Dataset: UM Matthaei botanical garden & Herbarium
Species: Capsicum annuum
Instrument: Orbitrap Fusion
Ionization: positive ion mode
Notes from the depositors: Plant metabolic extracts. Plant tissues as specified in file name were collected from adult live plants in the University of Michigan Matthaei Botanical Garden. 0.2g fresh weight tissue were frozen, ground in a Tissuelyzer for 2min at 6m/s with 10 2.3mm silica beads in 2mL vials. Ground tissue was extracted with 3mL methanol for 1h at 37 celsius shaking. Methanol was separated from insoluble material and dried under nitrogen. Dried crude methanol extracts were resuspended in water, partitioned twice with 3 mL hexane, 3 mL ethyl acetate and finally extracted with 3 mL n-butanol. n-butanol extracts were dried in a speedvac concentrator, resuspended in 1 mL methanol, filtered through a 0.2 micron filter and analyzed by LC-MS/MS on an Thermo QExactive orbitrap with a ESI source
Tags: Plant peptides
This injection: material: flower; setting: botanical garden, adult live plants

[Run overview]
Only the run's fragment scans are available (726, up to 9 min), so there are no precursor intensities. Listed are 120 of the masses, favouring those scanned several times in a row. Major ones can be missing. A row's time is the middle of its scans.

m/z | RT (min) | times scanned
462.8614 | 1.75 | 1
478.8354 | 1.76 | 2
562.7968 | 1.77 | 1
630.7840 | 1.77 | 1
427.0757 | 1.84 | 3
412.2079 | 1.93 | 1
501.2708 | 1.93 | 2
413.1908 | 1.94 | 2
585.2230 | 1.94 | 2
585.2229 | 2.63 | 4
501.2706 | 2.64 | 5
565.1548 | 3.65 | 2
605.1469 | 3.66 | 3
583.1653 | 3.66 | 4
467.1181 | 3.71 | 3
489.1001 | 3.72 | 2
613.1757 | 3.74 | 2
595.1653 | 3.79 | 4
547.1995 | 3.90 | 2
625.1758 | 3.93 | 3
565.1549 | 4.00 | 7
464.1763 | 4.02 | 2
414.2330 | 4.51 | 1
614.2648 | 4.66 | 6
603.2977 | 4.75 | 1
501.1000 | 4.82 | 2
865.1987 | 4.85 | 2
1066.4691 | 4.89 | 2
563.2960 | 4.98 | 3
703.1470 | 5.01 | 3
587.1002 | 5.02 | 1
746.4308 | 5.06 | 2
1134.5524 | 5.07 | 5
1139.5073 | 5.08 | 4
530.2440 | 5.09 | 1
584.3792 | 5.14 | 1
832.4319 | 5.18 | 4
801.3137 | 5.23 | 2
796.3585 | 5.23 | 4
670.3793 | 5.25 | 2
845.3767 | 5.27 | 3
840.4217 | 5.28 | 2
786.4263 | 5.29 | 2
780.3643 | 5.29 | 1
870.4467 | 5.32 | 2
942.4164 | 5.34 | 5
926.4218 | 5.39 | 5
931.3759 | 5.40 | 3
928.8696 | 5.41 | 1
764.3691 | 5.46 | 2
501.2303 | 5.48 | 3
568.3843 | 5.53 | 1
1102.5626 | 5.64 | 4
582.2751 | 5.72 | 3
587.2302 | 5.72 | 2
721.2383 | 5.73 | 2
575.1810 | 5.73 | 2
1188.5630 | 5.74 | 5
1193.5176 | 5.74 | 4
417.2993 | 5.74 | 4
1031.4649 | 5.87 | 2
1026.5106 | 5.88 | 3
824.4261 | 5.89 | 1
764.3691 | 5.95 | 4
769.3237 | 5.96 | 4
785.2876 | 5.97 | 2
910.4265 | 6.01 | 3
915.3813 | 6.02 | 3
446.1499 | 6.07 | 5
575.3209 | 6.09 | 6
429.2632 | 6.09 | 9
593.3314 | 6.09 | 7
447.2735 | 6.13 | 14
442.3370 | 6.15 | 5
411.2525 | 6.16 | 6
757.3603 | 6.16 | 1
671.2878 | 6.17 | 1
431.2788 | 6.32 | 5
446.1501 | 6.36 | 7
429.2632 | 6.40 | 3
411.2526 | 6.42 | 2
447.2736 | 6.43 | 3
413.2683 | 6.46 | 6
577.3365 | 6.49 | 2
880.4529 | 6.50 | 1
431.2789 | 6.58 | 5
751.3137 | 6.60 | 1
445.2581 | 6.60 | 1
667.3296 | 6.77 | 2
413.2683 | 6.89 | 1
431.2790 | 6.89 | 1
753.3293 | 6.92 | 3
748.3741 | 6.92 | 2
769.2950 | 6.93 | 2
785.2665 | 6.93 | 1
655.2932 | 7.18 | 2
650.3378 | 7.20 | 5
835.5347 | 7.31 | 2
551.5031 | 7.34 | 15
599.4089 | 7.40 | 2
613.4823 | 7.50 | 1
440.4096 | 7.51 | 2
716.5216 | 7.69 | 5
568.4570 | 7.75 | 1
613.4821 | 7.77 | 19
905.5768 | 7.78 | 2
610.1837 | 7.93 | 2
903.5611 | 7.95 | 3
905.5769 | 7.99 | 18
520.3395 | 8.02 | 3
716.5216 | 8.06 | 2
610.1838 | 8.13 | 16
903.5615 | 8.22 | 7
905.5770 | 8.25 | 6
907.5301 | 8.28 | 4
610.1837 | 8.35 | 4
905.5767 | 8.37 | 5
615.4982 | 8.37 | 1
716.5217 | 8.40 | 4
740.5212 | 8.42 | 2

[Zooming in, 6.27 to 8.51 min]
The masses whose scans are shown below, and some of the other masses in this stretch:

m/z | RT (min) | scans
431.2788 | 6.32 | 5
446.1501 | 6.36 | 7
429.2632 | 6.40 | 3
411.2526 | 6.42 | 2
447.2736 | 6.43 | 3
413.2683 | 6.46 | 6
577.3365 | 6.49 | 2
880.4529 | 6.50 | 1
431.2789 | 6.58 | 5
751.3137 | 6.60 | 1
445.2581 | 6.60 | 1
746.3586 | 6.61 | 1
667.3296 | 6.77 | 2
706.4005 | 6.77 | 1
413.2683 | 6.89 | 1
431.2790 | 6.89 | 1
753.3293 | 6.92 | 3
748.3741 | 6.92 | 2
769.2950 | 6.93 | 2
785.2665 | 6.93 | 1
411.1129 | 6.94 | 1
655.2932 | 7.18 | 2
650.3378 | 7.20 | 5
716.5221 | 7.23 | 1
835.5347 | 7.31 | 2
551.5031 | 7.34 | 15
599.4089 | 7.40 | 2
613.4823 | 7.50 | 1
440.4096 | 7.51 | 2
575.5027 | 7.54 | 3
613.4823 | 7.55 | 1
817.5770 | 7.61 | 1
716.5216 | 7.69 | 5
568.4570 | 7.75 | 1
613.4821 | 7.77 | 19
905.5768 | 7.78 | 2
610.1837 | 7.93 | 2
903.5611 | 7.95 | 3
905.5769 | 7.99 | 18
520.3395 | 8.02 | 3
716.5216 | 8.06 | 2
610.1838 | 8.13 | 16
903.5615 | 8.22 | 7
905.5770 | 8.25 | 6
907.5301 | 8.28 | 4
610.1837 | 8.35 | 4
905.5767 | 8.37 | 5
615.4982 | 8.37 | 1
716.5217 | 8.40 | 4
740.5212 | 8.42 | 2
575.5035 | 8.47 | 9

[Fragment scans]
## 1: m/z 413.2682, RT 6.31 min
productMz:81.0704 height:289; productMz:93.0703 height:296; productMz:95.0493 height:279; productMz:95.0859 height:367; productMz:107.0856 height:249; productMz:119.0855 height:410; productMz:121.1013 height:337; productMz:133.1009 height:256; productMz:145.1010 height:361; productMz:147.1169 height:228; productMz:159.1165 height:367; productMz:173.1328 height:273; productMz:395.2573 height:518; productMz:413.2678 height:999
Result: The ion is C26H37O4+. Estimated probability 0.99.
Peak formulas, by exact mass: 81.0704 = C6H9+; 93.0703 = C7H9+; 95.0493 = C6H7O+; 95.0859 = C7H11+; 107.0856 = C8H11+; 119.0855 = C9H11+; 121.1013 = C9H13+; 133.1009 = C10H13+; 145.1010 = C11H13+; 147.1169 = C11H15+; 159.1165 = C12H15+; 173.1328 = C13H17+; 395.2573 = C26H35O3+ loss of H2O; 413.2678 = C26H37O4+ precursor

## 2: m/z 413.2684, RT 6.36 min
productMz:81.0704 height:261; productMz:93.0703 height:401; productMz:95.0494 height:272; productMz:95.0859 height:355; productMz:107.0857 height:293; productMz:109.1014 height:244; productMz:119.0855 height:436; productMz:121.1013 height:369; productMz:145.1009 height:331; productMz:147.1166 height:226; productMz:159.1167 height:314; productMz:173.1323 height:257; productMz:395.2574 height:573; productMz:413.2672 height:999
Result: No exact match. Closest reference: 9-acetyl-17-hydroxy-10,14-dimethyl-20-oxahexacyclo[11.9.0.0<2,10>.0<4,9>.0<14, 19>.0<19,21>]docosane, CC(=O)C12CCCCC1CC1C3CC4OC45CC(O)CCC5(C)C3CCC12C ([M+H-H2O]+ 369.2788), shifted by +43.9898 (+CO2). 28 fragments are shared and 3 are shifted. That gives C26H37O4+. The scaffold is a hypothesis.
Peak formulas, by exact mass: 81.0704 = C6H9+; 93.0703 = C7H9+; 95.0859 = C7H11+; 107.0857 = C8H11+; 109.1014 = C8H13+; 119.0855 = C9H11+; 121.1013 = C9H13+; 145.1009 = C11H13+; 147.1166 = C11H15+; 159.1167 = C12H15+; 173.1323 = C13H17+; 395.2574 = C26H35O3+ loss of H2O; 413.2672 = C26H37O4+ precursor

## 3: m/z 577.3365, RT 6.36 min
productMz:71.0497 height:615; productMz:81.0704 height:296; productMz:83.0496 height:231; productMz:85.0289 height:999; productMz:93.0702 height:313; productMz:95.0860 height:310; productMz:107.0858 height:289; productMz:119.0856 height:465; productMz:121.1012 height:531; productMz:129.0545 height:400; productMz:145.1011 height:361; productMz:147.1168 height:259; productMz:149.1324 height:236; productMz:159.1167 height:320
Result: The ion is C32H49O9+. Estimated probability 0.98.
Peak formulas, by exact mass: 71.0497 = C4H7O+; 81.0704 = C6H9+; 83.0496 = C5H7O+; 85.0289 = C4H5O2+; 93.0702 = C7H9+; 95.0860 = C7H11+; 107.0858 = C8H11+; 119.0856 = C9H11+; 121.1012 = C9H13+; 129.0545 = C6H9O3+; 145.1011 = C11H13+; 147.1168 = C11H15+; 149.1324 = C11H17+; 159.1167 = C12H15+

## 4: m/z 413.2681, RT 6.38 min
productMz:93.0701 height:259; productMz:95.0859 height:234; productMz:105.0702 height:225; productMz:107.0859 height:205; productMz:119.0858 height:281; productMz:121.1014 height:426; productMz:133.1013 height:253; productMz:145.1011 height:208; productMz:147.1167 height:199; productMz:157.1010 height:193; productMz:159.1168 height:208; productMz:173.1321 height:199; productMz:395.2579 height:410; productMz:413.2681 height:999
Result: The ion is C26H37O4+. Estimated probability 0.99.
Peak formulas, by exact mass: 93.0701 = C7H9+; 95.0859 = C7H11+; 105.0702 = C8H9+; 107.0859 = C8H11+; 119.0858 = C9H11+; 121.1014 = C9H13+; 133.1013 = C10H13+; 145.1011 = C11H13+; 147.1167 = C11H15+; 157.1010 = C12H13+; 159.1168 = C12H15+; 173.1321 = C13H17+; 395.2579 = C26H35O3+ loss of H2O; 413.2681 = C26H37O4+ precursor

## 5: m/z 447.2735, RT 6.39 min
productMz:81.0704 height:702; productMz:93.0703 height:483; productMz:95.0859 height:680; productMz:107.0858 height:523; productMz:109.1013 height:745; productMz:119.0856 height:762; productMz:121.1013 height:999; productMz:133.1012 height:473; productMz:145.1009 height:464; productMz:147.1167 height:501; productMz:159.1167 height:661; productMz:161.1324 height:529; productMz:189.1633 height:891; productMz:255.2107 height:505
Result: The ion is C26H39O6+. Estimated probability 0.97. Class: Prenol lipids.
Peak formulas, by exact mass: 81.0704 = C6H9+; 93.0703 = C7H9+; 95.0859 = C7H11+; 107.0858 = C8H11+; 109.1013 = C8H13+; 119.0856 = C9H11+; 121.1013 = C9H13+; 133.1012 = C10H13+; 145.1009 = C11H13+; 147.1167 = C11H15+; 159.1167 = C12H15+; 161.1324 = C12H17+; 189.1633 = C14H21+; 255.2107 = C19H27+ loss of C7H12O6

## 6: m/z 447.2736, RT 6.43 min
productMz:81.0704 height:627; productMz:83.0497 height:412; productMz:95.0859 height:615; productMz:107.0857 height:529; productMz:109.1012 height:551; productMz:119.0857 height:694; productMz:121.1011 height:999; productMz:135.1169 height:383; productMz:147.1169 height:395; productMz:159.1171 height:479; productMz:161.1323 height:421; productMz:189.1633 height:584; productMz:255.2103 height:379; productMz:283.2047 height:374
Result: The ion is C26H39O6+. Estimated probability 0.97. Class: Prenol lipids.
Peak formulas, by exact mass: 81.0704 = C6H9+; 83.0497 = C5H7O+; 95.0859 = C7H11+; 107.0857 = C8H11+; 109.1012 = C8H13+; 119.0857 = C9H11+; 121.1011 = C9H13+; 135.1169 = C10H15+; 147.1169 = C11H15+; 159.1171 = C12H15+; 161.1323 = C12H17+; 189.1633 = C14H21+; 255.2103 = C19H27+ loss of C7H12O6; 283.2047 = C20H27O+ loss of C6H12O5

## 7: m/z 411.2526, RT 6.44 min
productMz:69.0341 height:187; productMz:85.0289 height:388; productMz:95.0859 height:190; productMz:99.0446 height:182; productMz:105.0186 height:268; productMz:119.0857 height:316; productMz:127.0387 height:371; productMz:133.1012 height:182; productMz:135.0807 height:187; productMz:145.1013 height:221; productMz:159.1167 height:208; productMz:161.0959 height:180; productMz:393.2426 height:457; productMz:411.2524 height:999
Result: Formula only (level 4): ion C26H35O4+; adduct uncertain.
Peak formulas, by exact mass: 69.0341 = C4H5O+; 85.0289 = C4H5O2+; 95.0859 = C7H11+; 99.0446 = C5H7O2+; 105.0186 = C3H5O4+; 119.0857 = C9H11+; 127.0387 = C6H7O3+; 133.1012 = C10H13+; 135.0807 = C9H11O+; 145.1013 = C11H13+; 159.1167 = C12H15+; 161.0959 = C11H13O+; 393.2426 = C26H33O3+ loss of H2O; 411.2524 = C26H35O4+ precursor

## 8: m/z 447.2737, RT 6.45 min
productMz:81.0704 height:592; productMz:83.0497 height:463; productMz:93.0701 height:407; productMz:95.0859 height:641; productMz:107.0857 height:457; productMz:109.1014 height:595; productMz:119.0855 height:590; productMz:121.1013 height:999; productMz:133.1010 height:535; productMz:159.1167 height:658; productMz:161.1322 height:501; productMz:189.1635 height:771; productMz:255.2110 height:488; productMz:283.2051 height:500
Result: The ion is C26H39O6+. Estimated probability 0.97. Class: Prenol lipids.
Peak formulas, by exact mass: 81.0704 = C6H9+; 83.0497 = C5H7O+; 93.0701 = C7H9+; 95.0859 = C7H11+; 107.0857 = C8H11+; 109.1014 = C8H13+; 119.0855 = C9H11+; 121.1013 = C9H13+; 133.1010 = C10H13+; 159.1167 = C12H15+; 161.1322 = C12H17+; 189.1635 = C14H21+; 255.2110 = C19H27+ loss of C7H12O6; 283.2051 = C20H27O+ loss of C6H12O5

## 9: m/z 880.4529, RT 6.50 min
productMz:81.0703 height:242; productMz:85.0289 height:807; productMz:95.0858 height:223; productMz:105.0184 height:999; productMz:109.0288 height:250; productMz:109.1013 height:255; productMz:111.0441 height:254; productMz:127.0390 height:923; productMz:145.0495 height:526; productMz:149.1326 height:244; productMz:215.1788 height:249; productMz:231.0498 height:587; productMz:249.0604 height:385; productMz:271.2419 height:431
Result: Likely MalonylHexsose + Hexsose-deoxyHexose + C20H32, C=CC(C)(CCC=C(C)CCC=C(C)CCC=C(C)COC1OC(COC(=O)CC(=O)O)C(O)C(O)C1O)OC1OC(CO)C(OC2OC(C)C(O)C(O)C2O)C(O)C1O or a close isomer (C41H66O19, [M+NH4]+). Estimated probability 0.70. Class: Prenol lipids.
Peak formulas, by exact mass: 81.0703 = C6H9+; 85.0289 = C4H5O2+; 95.0858 = C7H11+; 105.0184 = C3H5O4+; 109.0288 = C6H5O2+; 109.1013 = C8H13+; 111.0441 = C6H7O2+; 127.0390 = C6H7O3+; 145.0495 = C6H9O4+; 149.1326 = C11H17+; 215.1788 = C16H23+; 231.0498 = C9H11O7+; 249.0604 = C9H13O8+; 271.2419 = C20H31+

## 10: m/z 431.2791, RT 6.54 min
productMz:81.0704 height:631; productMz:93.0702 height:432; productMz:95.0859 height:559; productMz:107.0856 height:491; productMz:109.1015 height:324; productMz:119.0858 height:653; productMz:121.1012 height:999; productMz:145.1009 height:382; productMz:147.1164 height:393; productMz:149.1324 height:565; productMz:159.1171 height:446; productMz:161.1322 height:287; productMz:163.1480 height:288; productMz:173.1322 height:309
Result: The ion is C26H39O5+. Estimated probability 0.98.
Peak formulas, by exact mass: 81.0704 = C6H9+; 93.0702 = C7H9+; 95.0859 = C7H11+; 107.0856 = C8H11+; 109.1015 = C8H13+; 119.0858 = C9H11+; 121.1012 = C9H13+; 145.1009 = C11H13+; 147.1164 = C11H15+; 149.1324 = C11H17+; 159.1171 = C12H15+; 161.1322 = C12H17+; 163.1480 = C12H19+; 173.1322 = C13H17+

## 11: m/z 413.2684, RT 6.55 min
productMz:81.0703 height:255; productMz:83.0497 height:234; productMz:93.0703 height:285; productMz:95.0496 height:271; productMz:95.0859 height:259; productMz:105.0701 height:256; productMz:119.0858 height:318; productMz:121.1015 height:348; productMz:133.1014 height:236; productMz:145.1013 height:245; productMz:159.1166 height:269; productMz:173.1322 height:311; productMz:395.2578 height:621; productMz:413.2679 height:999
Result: The ion is C26H37O4+. Estimated probability 0.99.
Peak formulas, by exact mass: 81.0703 = C6H9+; 83.0497 = C5H7O+; 93.0703 = C7H9+; 95.0496 = C6H7O+; 95.0859 = C7H11+; 105.0701 = C8H9+; 119.0858 = C9H11+; 121.1015 = C9H13+; 133.1014 = C10H13+; 145.1013 = C11H13+; 159.1166 = C12H15+; 173.1322 = C13H17+; 395.2578 = C26H35O3+ loss of H2O; 413.2679 = C26H37O4+ precursor

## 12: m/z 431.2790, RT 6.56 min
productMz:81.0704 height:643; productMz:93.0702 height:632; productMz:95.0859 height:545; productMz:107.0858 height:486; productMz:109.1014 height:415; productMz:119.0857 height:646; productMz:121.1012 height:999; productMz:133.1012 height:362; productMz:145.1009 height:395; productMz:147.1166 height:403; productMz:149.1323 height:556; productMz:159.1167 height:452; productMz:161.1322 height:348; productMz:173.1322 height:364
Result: The ion is C26H39O5+. Estimated probability 0.98.
Peak formulas, by exact mass: 81.0704 = C6H9+; 93.0702 = C7H9+; 95.0859 = C7H11+; 107.0858 = C8H11+; 109.1014 = C8H13+; 119.0857 = C9H11+; 121.1012 = C9H13+; 133.1012 = C10H13+; 145.1009 = C11H13+; 147.1166 = C11H15+; 149.1323 = C11H17+; 159.1167 = C12H15+; 161.1322 = C12H17+; 173.1322 = C13H17+

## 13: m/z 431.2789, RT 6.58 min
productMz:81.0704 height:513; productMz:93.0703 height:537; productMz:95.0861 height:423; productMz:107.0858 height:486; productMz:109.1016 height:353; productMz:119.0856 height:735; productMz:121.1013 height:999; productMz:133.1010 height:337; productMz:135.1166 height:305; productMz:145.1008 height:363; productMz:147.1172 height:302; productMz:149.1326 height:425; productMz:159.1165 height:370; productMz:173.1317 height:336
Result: The ion is C26H39O5+. Estimated probability 0.98.
Peak formulas, by exact mass: 81.0704 = C6H9+; 93.0703 = C7H9+; 95.0861 = C7H11+; 107.0858 = C8H11+; 109.1016 = C8H13+; 119.0856 = C9H11+; 121.1013 = C9H13+; 133.1010 = C10H13+; 135.1166 = C10H15+; 145.1008 = C11H13+; 147.1172 = C11H15+; 149.1326 = C11H17+; 159.1165 = C12H15+; 173.1317 = C13H17+

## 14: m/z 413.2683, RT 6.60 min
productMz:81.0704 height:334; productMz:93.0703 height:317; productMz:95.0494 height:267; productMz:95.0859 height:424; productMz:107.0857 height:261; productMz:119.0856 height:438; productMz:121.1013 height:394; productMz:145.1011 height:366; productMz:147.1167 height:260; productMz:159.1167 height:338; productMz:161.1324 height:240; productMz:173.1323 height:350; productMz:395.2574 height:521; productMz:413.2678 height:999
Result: Level 3: related to the [M+H-H2O]+ ion of terpestacin, CC1=CCC2(C)C(=O)C(O)=C(C(C)CO)C2CC=C(C)C(O)CCC(C)=CCC1, with +CO (+27.9949 Da). (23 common, 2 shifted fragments) That gives C26H37O4+. The formula is firmer than the structure.
Peak formulas, by exact mass: 81.0704 = C6H9+; 93.0703 = C7H9+; 95.0859 = C7H11+; 107.0857 = C8H11+; 119.0856 = C9H11+; 121.1013 = C9H13+; 145.1011 = C11H13+; 147.1167 = C11H15+; 159.1167 = C12H15+; 161.1324 = C12H17+; 173.1323 = C13H17+; 395.2574 = C26H35O3+ loss of H2O; 413.2678 = C26H37O4+ precursor

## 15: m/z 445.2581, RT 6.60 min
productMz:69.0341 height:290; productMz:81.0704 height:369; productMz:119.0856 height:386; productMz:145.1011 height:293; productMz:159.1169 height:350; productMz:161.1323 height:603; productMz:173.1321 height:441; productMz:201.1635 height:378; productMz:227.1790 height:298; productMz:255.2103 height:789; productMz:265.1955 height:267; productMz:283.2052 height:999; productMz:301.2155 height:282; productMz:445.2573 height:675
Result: The ion is C26H37O6+. Estimated probability 0.97.
Peak formulas, by exact mass: 69.0341 = C4H5O+; 81.0704 = C6H9+; 119.0856 = C9H11+; 145.1011 = C11H13+; 159.1169 = C12H15+; 161.1323 = C12H17+; 173.1321 = C13H17+; 201.1635 = C15H21+; 227.1790 = C17H23+; 255.2103 = C19H27+ loss of C7H10O6; 265.1955 = C20H25+ loss of C6H12O6; 283.2052 = C20H27O+ loss of C6H10O5; 301.2155 = C20H29O2+ loss of C6H8O4; 445.2573 = C26H37O6+ precursor

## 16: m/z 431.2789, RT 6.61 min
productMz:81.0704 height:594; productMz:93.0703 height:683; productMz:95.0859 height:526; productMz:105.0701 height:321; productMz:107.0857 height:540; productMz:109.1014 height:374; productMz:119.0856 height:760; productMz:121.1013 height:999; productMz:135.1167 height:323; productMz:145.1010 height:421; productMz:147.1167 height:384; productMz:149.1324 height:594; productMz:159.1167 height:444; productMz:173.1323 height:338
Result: The ion is C26H39O5+. Estimated probability 0.98.
Peak formulas, by exact mass: 81.0704 = C6H9+; 93.0703 = C7H9+; 95.0859 = C7H11+; 105.0701 = C8H9+; 107.0857 = C8H11+; 109.1014 = C8H13+; 119.0856 = C9H11+; 121.1013 = C9H13+; 135.1167 = C10H15+; 145.1010 = C11H13+; 147.1167 = C11H15+; 149.1324 = C11H17+; 159.1167 = C12H15+; 173.1323 = C13H17+

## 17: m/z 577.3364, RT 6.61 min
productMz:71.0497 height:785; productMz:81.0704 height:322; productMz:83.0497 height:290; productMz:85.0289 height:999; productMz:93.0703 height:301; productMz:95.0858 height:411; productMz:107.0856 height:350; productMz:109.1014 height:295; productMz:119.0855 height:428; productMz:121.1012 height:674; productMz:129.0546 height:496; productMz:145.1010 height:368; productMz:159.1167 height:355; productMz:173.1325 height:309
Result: The ion is C32H49O9+. Estimated probability 0.98.
Peak formulas, by exact mass: 71.0497 = C4H7O+; 81.0704 = C6H9+; 83.0497 = C5H7O+; 85.0289 = C4H5O2+; 93.0703 = C7H9+; 95.0858 = C7H11+; 107.0856 = C8H11+; 109.1014 = C8H13+; 119.0855 = C9H11+; 121.1012 = C9H13+; 129.0546 = C6H9O3+; 145.1010 = C11H13+; 159.1167 = C12H15+; 173.1325 = C13H17+

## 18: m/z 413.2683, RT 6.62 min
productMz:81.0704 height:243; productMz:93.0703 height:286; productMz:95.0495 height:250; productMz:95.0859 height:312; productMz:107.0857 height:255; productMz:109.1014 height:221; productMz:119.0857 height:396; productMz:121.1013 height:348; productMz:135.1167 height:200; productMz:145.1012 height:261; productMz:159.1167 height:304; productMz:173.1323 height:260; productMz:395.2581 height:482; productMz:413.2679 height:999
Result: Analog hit: 9-acetyl-17-hydroxy-10,14-dimethyl-20-oxahexacyclo[11.9.0.0<2,10>.0<4,9>.0<14, 19>.0<19,21>]docosane | CC(=O)C12CCCCC1CC1C3CC4OC45CC(O)CCC5(C)C3CCC12C | [M+H-H2O]+ | delta +43.9898 | +CO2. 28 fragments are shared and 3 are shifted. That gives C26H37O4+. The formula is firmer than the structure.
Peak formulas, by exact mass: 81.0704 = C6H9+; 93.0703 = C7H9+; 95.0859 = C7H11+; 107.0857 = C8H11+; 109.1014 = C8H13+; 119.0857 = C9H11+; 121.1013 = C9H13+; 135.1167 = C10H15+; 145.1012 = C11H13+; 159.1167 = C12H15+; 173.1323 = C13H17+; 395.2581 = C26H35O3+ loss of H2O; 413.2679 = C26H37O4+ precursor

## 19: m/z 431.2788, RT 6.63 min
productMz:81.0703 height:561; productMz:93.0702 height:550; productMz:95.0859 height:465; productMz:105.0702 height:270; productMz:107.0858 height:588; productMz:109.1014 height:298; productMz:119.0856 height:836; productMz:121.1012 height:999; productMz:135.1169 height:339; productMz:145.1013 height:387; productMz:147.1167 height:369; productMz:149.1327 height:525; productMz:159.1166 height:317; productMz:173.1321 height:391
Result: The ion is C26H39O5+. Estimated probability 0.98.
Peak formulas, by exact mass: 81.0703 = C6H9+; 93.0702 = C7H9+; 95.0859 = C7H11+; 105.0702 = C8H9+; 107.0858 = C8H11+; 109.1014 = C8H13+; 119.0856 = C9H11+; 121.1012 = C9H13+; 135.1169 = C10H15+; 145.1013 = C11H13+; 147.1167 = C11H15+; 149.1327 = C11H17+; 159.1166 = C12H15+; 173.1321 = C13H17+

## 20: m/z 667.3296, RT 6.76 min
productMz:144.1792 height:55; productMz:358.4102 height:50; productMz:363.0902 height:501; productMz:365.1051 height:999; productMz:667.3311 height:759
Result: The ion is C32H52NaO13+. Estimated probability 0.92.
Peak formulas, by exact mass: 363.0902 = C12H20NaO11+; 365.1051 = C12H22NaO11+; 667.3311 = C32H52NaO13+ precursor

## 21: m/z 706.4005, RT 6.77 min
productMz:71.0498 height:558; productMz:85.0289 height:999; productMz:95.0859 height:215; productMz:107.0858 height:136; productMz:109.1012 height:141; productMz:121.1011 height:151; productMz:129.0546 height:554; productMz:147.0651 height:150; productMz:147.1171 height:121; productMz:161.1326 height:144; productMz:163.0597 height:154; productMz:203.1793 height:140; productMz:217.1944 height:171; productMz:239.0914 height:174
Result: Ion C34H60NO14+, likely [M+NH4]+ of C34H56O14; structure open. Estimated probability 0.98.
Peak formulas, by exact mass: 71.0498 = C4H7O+; 85.0289 = C4H5O2+; 95.0859 = C7H11+; 107.0858 = C8H11+; 109.1012 = C8H13+; 121.1011 = C9H13+; 129.0546 = C6H9O3+; 147.0651 = C6H11O4+; 147.1171 = C11H15+; 161.1326 = C12H17+; 163.0597 = C6H11O5+; 203.1793 = C15H23+; 217.1944 = C16H25+; 239.0914 = C12H15O5+

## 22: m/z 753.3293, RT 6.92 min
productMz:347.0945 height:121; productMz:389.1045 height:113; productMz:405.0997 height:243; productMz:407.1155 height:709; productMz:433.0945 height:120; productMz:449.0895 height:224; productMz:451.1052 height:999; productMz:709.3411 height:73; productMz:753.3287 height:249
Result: Ion C35H54NaO16+, likely [M+Na]+ of C35H54O16; structure open. Estimated probability 0.91.
Peak formulas, by exact mass: 347.0945 = C12H20NaO10+; 389.1045 = C14H22NaO11+; 405.0997 = C14H22NaO12+; 407.1155 = C14H24NaO12+; 433.0945 = C15H22NaO13+; 449.0895 = C15H22NaO14+; 451.1052 = C15H24NaO14+; 709.3411 = C34H54NaO14+ loss of CO2; 753.3287 = C35H54NaO16+ precursor

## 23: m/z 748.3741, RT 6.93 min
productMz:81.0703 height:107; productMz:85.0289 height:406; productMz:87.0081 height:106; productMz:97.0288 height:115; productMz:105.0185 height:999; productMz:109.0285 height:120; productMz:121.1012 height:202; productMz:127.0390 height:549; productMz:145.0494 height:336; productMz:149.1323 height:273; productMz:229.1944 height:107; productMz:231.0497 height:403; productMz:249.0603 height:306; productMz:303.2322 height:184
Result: Comes out with scan 22, and the two masses fit one molecule, C35H54O16, as [M+Na]+ there and [M+NH4]+ here. That would make the ion C35H58NO16+.
Peak formulas, by exact mass: 81.0703 = C6H9+; 85.0289 = C4H5O2+; 87.0081 = C3H3O3+; 97.0288 = C5H5O2+; 105.0185 = C3H5O4+; 109.0285 = C6H5O2+; 121.1012 = C9H13+; 127.0390 = C6H7O3+; 145.0494 = C6H9O4+; 149.1323 = C11H17+; 229.1944 = C17H25+; 231.0497 = C9H11O7+; 249.0603 = C9H13O8+; 303.2322 = C20H31O2+

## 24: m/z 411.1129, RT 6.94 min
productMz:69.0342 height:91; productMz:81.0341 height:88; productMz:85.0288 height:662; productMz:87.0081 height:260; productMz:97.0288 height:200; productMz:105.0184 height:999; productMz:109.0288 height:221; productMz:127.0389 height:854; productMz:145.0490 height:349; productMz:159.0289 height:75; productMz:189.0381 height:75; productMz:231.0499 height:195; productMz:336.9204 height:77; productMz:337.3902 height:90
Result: Best ion formula, uncertain: C15H23O13+. Estimated probability 0.80.
Peak formulas, by exact mass: 69.0342 = C4H5O+; 81.0341 = C5H5O+; 85.0288 = C4H5O2+; 87.0081 = C3H3O3+; 97.0288 = C5H5O2+; 105.0184 = C3H5O4+; 109.0288 = C6H5O2+; 127.0389 = C6H7O3+; 145.0490 = C6H9O4+; 159.0289 = C6H7O5+; 231.0499 = C9H11O7+ loss of C6H12O6
Candidates for C15H24O14 [M+H-H2O]+, with the chance of each: O=C(O)CC(=O)OCC1OC(OC2C(CO)OC(O)C(O)C2O)C(O)C(O)C1O (in silico) 0.11; O=C(O)CC(=O)OCC1OC(OCC2OC(O)C(O)C(O)C2O)C(O)C(O)C1O (in silico) 0.06; something else 0.83

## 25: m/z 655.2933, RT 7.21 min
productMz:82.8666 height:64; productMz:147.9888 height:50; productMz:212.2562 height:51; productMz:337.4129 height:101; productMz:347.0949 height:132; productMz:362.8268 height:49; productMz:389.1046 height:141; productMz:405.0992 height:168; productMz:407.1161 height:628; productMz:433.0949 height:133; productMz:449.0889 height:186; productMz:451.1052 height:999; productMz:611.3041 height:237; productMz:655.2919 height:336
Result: Ion C30H48NaO14+, likely [M+Na]+ of C30H48O14; structure open. Estimated probability 0.94.
Peak formulas, by exact mass: 347.0949 = C12H20NaO10+; 389.1046 = C14H22NaO11+; 405.0992 = C14H22NaO12+; 407.1161 = C14H24NaO12+; 433.0949 = C15H22NaO13+; 449.0889 = C15H22NaO14+; 451.1052 = C15H24NaO14+; 611.3041 = C29H48NaO12+ loss of CO2; 655.2919 = C30H48NaO14+ precursor

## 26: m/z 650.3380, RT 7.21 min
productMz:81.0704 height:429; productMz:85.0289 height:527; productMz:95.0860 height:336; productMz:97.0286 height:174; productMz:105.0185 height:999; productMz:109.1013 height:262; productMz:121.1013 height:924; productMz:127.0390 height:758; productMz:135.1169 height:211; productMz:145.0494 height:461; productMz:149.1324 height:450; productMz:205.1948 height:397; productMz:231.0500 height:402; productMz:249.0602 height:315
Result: Comes out with scan 25, and the two masses fit one molecule, C30H48O14, as [M+Na]+ there and [M+NH4]+ here. The ion is then C30H52NO14+.
Peak formulas, by exact mass: 81.0704 = C6H9+; 85.0289 = C4H5O2+; 95.0860 = C7H11+; 97.0286 = C5H5O2+; 105.0185 = C3H5O4+; 109.1013 = C8H13+; 121.1013 = C9H13+; 127.0390 = C6H7O3+; 135.1169 = C10H15+; 145.0494 = C6H9O4+; 149.1324 = C11H17+; 205.1948 = C15H25+; 231.0500 = C9H11O7+; 249.0602 = C9H13O8+

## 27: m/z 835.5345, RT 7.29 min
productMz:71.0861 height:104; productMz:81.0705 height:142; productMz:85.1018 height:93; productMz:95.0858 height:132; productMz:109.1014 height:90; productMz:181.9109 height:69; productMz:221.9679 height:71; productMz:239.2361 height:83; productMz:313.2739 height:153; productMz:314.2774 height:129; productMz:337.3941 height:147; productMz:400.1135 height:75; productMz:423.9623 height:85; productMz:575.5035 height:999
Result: Lipid PI 34:2 (C43H79O13P, [M+H]+); chains and positions are not fixed. Estimated probability 1.00.
Peak formulas, by exact mass: 71.0861 = C5H11+; 81.0705 = C6H9+; 85.1018 = C6H13+; 95.0858 = C7H11+; 109.1014 = C8H13+; 239.2361 = C16H31O+; 313.2739 = C19H37O3+; 575.5035 = C37H67O4+

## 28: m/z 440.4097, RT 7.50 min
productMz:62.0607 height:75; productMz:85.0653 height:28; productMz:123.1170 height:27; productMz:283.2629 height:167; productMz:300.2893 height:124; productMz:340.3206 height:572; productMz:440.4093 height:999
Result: Ion C27H54NO3+, likely [M+H]+ of C27H53NO3; structure open. Estimated probability 0.98. Class: Fatty Acyls.
Peak formulas, by exact mass: 62.0607 = C2H8NO+; 85.0653 = C5H9O+; 123.1170 = C9H15+; 283.2629 = C18H35O2+ loss of C9H19NO; 300.2893 = C18H38NO2+ loss of C9H16O; 340.3206 = C21H42NO2+ loss of C6H12O; 440.4093 = C27H54NO3+ precursor
Candidates for C27H53NO3 [M+H]+, with the chance of each: CCCCCCCCCCCCCCCC(=O)OCCN1C(C)(C)CC(O)CC1(C)C (in silico) 0.20; something else 0.80

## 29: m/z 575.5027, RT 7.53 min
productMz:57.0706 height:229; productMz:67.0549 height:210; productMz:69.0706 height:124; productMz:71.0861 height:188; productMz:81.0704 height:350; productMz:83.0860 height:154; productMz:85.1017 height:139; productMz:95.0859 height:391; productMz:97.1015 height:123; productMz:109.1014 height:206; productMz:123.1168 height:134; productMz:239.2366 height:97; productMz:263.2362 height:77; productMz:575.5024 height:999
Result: The ion is C37H67O4+. Estimated probability 1.00. Class: Glycerolipids.
Peak formulas, by exact mass: 57.0706 = C4H9+; 67.0549 = C5H7+; 69.0706 = C5H9+; 71.0861 = C5H11+; 81.0704 = C6H9+; 83.0860 = C6H11+; 85.1017 = C6H13+; 95.0859 = C7H11+; 97.1015 = C7H13+; 109.1014 = C8H13+; 123.1168 = C9H15+; 239.2366 = C16H31O+; 263.2362 = C18H31O+; 575.5024 = C37H67O4+ precursor

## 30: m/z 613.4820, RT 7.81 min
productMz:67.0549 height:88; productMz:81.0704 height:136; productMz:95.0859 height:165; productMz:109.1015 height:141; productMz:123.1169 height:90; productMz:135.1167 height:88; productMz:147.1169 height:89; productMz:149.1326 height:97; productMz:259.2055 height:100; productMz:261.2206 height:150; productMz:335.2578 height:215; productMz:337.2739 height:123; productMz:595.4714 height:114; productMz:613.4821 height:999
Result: Ion C39H65O5+, likely [M+H]+ of C39H64O5; structure open. Estimated probability 0.98. Class: Glycerolipids.
Peak formulas, by exact mass: 67.0549 = C5H7+; 81.0704 = C6H9+; 95.0859 = C7H11+; 109.1015 = C8H13+; 123.1169 = C9H15+; 135.1167 = C10H15+; 147.1169 = C11H15+; 149.1326 = C11H17+; 259.2055 = C18H27O+; 261.2206 = C18H29O+; 335.2578 = C21H35O3+; 337.2739 = C21H37O3+; 595.4714 = C39H63O4+ loss of H2O; 613.4821 = C39H65O5+ precursor

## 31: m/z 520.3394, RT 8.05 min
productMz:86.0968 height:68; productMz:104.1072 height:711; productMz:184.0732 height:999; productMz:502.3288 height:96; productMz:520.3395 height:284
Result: LPC 18:2, C26H50NO7P, [M+H]+; lysophosphatidylcholine by its class-specific fragments.
Peak formulas, by exact mass: 86.0968 = C5H12N+; 104.1072 = C5H14NO+; 184.0732 = C5H15NO4P+; 502.3288 = C26H49NO6P+ loss of H2O; 520.3395 = C26H51NO7P+ precursor

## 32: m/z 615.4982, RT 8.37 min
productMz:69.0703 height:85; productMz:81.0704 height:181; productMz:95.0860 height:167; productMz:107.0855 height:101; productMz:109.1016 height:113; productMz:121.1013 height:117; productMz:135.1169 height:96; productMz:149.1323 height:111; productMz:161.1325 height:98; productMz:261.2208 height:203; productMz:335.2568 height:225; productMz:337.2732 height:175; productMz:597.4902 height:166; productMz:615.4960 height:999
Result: The ion is C39H67O5+. Estimated probability 0.99. Class: Glycerolipids.
Peak formulas, by exact mass: 69.0703 = C5H9+; 81.0704 = C6H9+; 95.0860 = C7H11+; 107.0855 = C8H11+; 109.1016 = C8H13+; 121.1013 = C9H13+; 135.1169 = C10H15+; 149.1323 = C11H17+; 161.1325 = C12H17+; 261.2208 = C18H29O+; 335.2568 = C21H35O3+; 337.2732 = C21H37O3+; 597.4902 = C39H65O4+ loss of H2O; 615.4960 = C39H67O5+ precursor

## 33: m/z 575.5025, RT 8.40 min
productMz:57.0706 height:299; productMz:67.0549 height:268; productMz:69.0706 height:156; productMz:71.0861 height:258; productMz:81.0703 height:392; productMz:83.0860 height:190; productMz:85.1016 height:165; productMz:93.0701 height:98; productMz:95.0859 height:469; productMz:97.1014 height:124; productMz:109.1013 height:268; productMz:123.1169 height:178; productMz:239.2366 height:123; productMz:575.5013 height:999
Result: The ion is C37H67O4+. Estimated probability 1.00. Class: Glycerolipids.
Peak formulas, by exact mass: 57.0706 = C4H9+; 67.0549 = C5H7+; 69.0706 = C5H9+; 71.0861 = C5H11+; 81.0703 = C6H9+; 83.0860 = C6H11+; 85.1016 = C6H13+; 93.0701 = C7H9+; 95.0859 = C7H11+; 97.1014 = C7H13+; 109.1013 = C8H13+; 123.1169 = C9H15+; 239.2366 = C16H31O+; 575.5013 = C37H67O4+ precursor

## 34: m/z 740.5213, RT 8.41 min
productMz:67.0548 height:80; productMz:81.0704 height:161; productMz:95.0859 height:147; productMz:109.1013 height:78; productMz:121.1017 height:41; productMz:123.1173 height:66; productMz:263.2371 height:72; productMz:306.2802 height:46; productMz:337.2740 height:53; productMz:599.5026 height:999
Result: phosphatidylethanolamine; PE 36:4; C41H74NO8P; [M+H]+.
Peak formulas, by exact mass: 67.0548 = C5H7+; 81.0704 = C6H9+; 95.0859 = C7H11+; 109.1013 = C8H13+; 121.1017 = C9H13+; 123.1173 = C9H15+; 263.2371 = C18H31O+; 306.2802 = C20H36NO+; 337.2740 = C21H37O3+; 599.5026 = C39H67O4+ loss of C2H8NO4P

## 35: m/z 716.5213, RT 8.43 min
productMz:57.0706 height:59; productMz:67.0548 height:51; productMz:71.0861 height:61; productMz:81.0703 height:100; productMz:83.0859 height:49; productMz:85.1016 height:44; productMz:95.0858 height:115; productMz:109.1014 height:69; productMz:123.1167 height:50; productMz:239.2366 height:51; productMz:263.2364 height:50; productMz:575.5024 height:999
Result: PE 34:2, C39H74NO8P, [M+H]+; phosphatidylethanolamine by its class-specific fragments. Only the total of carbons and double bonds is known.
Peak formulas, by exact mass: 57.0706 = C4H9+; 67.0548 = C5H7+; 71.0861 = C5H11+; 81.0703 = C6H9+; 83.0859 = C6H11+; 85.1016 = C6H13+; 95.0858 = C7H11+; 109.1014 = C8H13+; 123.1167 = C9H15+; 239.2366 = C16H31O+; 263.2364 = C18H31O+; 575.5024 = C37H67O4+ loss of C2H8NO4P

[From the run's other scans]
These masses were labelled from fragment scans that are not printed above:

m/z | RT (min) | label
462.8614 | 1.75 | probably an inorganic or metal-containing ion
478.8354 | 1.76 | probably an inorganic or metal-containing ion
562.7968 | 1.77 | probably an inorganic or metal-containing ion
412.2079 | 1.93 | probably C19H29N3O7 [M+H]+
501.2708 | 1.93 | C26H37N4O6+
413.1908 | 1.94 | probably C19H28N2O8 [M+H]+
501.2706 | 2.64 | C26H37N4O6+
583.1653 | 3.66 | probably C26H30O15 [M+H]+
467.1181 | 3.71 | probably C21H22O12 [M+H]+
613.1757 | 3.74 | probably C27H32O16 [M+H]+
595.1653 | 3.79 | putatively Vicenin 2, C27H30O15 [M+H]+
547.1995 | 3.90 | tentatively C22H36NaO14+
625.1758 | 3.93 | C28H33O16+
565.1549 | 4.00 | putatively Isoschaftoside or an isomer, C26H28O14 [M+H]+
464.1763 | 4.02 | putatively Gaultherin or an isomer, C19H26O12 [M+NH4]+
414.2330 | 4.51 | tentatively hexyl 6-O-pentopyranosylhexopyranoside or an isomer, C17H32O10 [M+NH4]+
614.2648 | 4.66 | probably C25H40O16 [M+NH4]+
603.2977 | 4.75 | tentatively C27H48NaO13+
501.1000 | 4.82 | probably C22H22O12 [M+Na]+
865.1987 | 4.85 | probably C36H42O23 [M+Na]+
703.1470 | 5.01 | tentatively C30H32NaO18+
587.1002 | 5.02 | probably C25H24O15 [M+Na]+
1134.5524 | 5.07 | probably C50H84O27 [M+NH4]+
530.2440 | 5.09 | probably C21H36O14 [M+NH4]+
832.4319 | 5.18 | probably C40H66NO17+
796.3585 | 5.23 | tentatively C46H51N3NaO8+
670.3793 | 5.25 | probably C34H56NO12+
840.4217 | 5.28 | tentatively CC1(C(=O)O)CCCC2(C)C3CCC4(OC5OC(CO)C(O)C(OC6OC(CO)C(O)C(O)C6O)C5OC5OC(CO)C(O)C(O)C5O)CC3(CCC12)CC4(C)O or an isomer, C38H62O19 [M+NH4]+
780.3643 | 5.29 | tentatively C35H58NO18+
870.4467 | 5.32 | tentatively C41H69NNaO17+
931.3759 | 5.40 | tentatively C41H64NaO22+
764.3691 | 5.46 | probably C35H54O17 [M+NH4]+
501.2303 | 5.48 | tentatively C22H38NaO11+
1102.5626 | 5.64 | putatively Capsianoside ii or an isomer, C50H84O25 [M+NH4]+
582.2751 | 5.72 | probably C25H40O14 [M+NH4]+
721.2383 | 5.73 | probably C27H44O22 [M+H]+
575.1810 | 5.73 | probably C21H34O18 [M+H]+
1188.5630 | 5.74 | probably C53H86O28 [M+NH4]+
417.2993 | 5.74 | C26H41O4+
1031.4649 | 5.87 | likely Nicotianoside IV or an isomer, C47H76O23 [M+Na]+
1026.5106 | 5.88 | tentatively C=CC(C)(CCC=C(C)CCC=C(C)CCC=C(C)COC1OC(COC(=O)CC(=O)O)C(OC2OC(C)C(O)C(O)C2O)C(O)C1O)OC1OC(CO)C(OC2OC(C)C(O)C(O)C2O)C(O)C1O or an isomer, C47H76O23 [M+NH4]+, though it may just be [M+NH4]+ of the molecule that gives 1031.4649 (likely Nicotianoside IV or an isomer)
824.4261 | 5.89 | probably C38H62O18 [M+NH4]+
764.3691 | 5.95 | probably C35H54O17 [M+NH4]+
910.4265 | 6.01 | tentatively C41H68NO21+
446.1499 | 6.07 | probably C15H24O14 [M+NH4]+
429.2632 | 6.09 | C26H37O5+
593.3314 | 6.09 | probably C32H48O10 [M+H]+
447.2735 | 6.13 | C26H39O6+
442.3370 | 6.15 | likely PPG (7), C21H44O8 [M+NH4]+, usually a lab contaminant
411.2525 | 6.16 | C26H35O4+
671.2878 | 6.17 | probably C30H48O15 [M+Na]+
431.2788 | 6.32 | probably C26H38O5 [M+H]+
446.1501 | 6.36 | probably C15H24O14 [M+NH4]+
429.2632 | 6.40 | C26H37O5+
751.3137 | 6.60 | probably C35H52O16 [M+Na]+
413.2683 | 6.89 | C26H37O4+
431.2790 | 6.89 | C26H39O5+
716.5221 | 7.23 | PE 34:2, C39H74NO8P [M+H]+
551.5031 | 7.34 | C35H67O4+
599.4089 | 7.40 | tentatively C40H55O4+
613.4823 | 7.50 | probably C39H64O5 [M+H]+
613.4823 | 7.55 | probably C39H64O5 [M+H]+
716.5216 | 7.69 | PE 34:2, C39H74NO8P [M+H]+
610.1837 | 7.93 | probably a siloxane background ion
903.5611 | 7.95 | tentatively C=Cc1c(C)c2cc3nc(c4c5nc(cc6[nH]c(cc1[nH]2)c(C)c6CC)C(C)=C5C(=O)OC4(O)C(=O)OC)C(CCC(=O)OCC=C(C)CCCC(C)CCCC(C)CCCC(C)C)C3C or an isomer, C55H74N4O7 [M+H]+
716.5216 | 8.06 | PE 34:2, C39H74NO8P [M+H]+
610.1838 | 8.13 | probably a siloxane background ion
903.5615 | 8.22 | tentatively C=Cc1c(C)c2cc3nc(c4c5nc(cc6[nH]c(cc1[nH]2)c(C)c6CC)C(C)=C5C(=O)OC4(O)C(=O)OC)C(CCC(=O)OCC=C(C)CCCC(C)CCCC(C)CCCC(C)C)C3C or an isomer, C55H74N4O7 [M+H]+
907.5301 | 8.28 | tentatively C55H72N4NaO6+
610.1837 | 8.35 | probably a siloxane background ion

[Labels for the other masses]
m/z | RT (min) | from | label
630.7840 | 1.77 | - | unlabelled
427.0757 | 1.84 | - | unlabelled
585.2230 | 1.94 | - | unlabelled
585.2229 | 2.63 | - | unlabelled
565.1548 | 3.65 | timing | probably [M+H-H2O]+ of the molecule that gives 583.1653 (C26H30O15)
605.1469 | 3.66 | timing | probably [M+Na]+ of the molecule that gives 583.1653 (C26H30O15)
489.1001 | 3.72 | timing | probably [M+Na]+ of the molecule that gives 467.1181 (C21H22O12)
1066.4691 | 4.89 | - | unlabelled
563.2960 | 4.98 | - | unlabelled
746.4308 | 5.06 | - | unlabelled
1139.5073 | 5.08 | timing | probably [M+Na]+ of the molecule that gives 1134.5524 (C50H84O27)
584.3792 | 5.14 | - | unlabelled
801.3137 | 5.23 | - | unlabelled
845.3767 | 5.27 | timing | probably [M+Na]+ of the molecule that gives 840.4217 (C38H62O19)
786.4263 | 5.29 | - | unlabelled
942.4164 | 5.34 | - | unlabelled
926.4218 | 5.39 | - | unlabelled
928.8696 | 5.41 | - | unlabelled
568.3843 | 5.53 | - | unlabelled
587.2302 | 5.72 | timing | probably [M+Na]+ of the molecule that gives 582.2751 (C25H40O14)
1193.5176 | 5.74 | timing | probably [M+Na]+ of the molecule that gives 1188.5630 (C53H86O28)
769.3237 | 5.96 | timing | probably [M+Na]+ of the molecule that gives 764.3691 (C35H54O17)
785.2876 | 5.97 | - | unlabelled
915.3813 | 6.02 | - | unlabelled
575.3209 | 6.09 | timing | probably [M+H-H2O]+ of the molecule that gives 593.3314 (C32H48O10)
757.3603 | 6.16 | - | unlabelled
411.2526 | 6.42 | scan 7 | C26H35O4+
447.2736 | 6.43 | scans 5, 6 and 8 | C26H39O6+
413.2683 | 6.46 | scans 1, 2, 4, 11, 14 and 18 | C26H37O4+
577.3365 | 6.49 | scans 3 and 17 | C32H49O9+
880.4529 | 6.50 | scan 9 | likely MalonylHexsose + Hexsose-deoxyHexose + C20H32 or an isomer, C41H66O19 [M+NH4]+
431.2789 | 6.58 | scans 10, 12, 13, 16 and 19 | C26H39O5+
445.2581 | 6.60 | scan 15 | C26H37O6+
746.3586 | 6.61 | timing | probably [M+NH4]+ of the molecule that gives 751.3137 (C35H52O16)
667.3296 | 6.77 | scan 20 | C32H52NaO13+
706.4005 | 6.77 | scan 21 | probably C34H56O14 [M+NH4]+
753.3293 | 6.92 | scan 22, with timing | probably [M+Na]+ of the molecule that gives 748.3741 (C35H54O16)
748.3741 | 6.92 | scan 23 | probably C35H54O16 [M+NH4]+
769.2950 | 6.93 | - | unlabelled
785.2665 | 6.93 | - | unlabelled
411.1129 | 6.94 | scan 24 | tentatively C15H23O13+
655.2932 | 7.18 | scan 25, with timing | probably [M+Na]+ of the molecule that gives 650.3378 (C30H48O14)
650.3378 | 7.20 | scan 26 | probably C30H48O14 [M+NH4]+
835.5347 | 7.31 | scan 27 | PI 34:2, C43H79O13P [M+H]+
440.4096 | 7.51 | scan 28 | probably C27H53NO3 [M+H]+
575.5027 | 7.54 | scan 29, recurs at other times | C37H67O4+ (perhaps background, or a peak's tail)
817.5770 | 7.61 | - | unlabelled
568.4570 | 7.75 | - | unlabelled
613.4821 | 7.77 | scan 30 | probably C39H64O5 [M+H]+
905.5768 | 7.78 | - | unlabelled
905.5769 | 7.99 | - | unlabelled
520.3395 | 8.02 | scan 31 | LPC 18:2, C26H50NO7P [M+H]+
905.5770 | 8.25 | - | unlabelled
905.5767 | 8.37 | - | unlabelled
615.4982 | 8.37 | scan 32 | C39H67O5+
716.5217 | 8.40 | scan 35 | PE 34:2, C39H74NO8P [M+H]+
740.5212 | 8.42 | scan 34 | PE 36:4, C41H74NO8P [M+H]+
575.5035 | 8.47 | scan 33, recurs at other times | C37H67O4+ (perhaps background, or a peak's tail)

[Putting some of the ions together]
- At 3.66 min, 3 masses probably come from one molecule, C26H30O15: 583.1653 [M+H]+, 605.1469 [M+Na]+ and 565.1548 [M+H-H2O]+.
- At 3.71 min, 2 masses probably come from one molecule, C21H22O12: 467.1181 [M+H]+ and 489.1001 [M+Na]+.
- At 5.07 min, 2 masses probably come from one molecule, C50H84O27: 1134.5524 [M+NH4]+ and 1139.5073 [M+Na]+.
- At 5.28 min, 2 masses probably come from one molecule, tentatively CC1(C(=O)O)CCCC2(C)C3CCC4(OC5OC(CO)C(O)C(OC6OC(CO)C(O)C(O)C6O)C5OC5OC(CO)C(O)C(O)C5O)CC3(CCC12)CC4(C)O or an isomer (C38H62O19): 840.4217 [M+NH4]+ and 845.3767 [M+Na]+.
- At 5.72 min, 2 masses probably come from one molecule, C25H40O14: 582.2751 [M+NH4]+ and 587.2302 [M+Na]+.
- At 5.74 min, 2 masses probably come from one molecule, C53H86O28: 1188.5630 [M+NH4]+ and 1193.5176 [M+Na]+.
- At 5.95 min, 2 masses probably come from one molecule, C35H54O17: 764.3691 [M+NH4]+ and 769.3237 [M+Na]+.
- At 6.09 min, 2 masses probably come from one molecule, C32H48O10: 593.3314 [M+H]+ and 575.3209 [M+H-H2O]+.
- At 6.60 min, 2 masses probably come from one molecule, C35H52O16: 751.3137 [M+Na]+ and 746.3586 [M+NH4]+.
- At 6.92 min, 2 masses probably come from one molecule, C35H54O16: 748.3741 [M+NH4]+ and 753.3293 [M+Na]+.
- At 7.20 min, 2 masses probably come from one molecule, C30H48O14: 650.3378 [M+NH4]+ and 655.2932 [M+Na]+.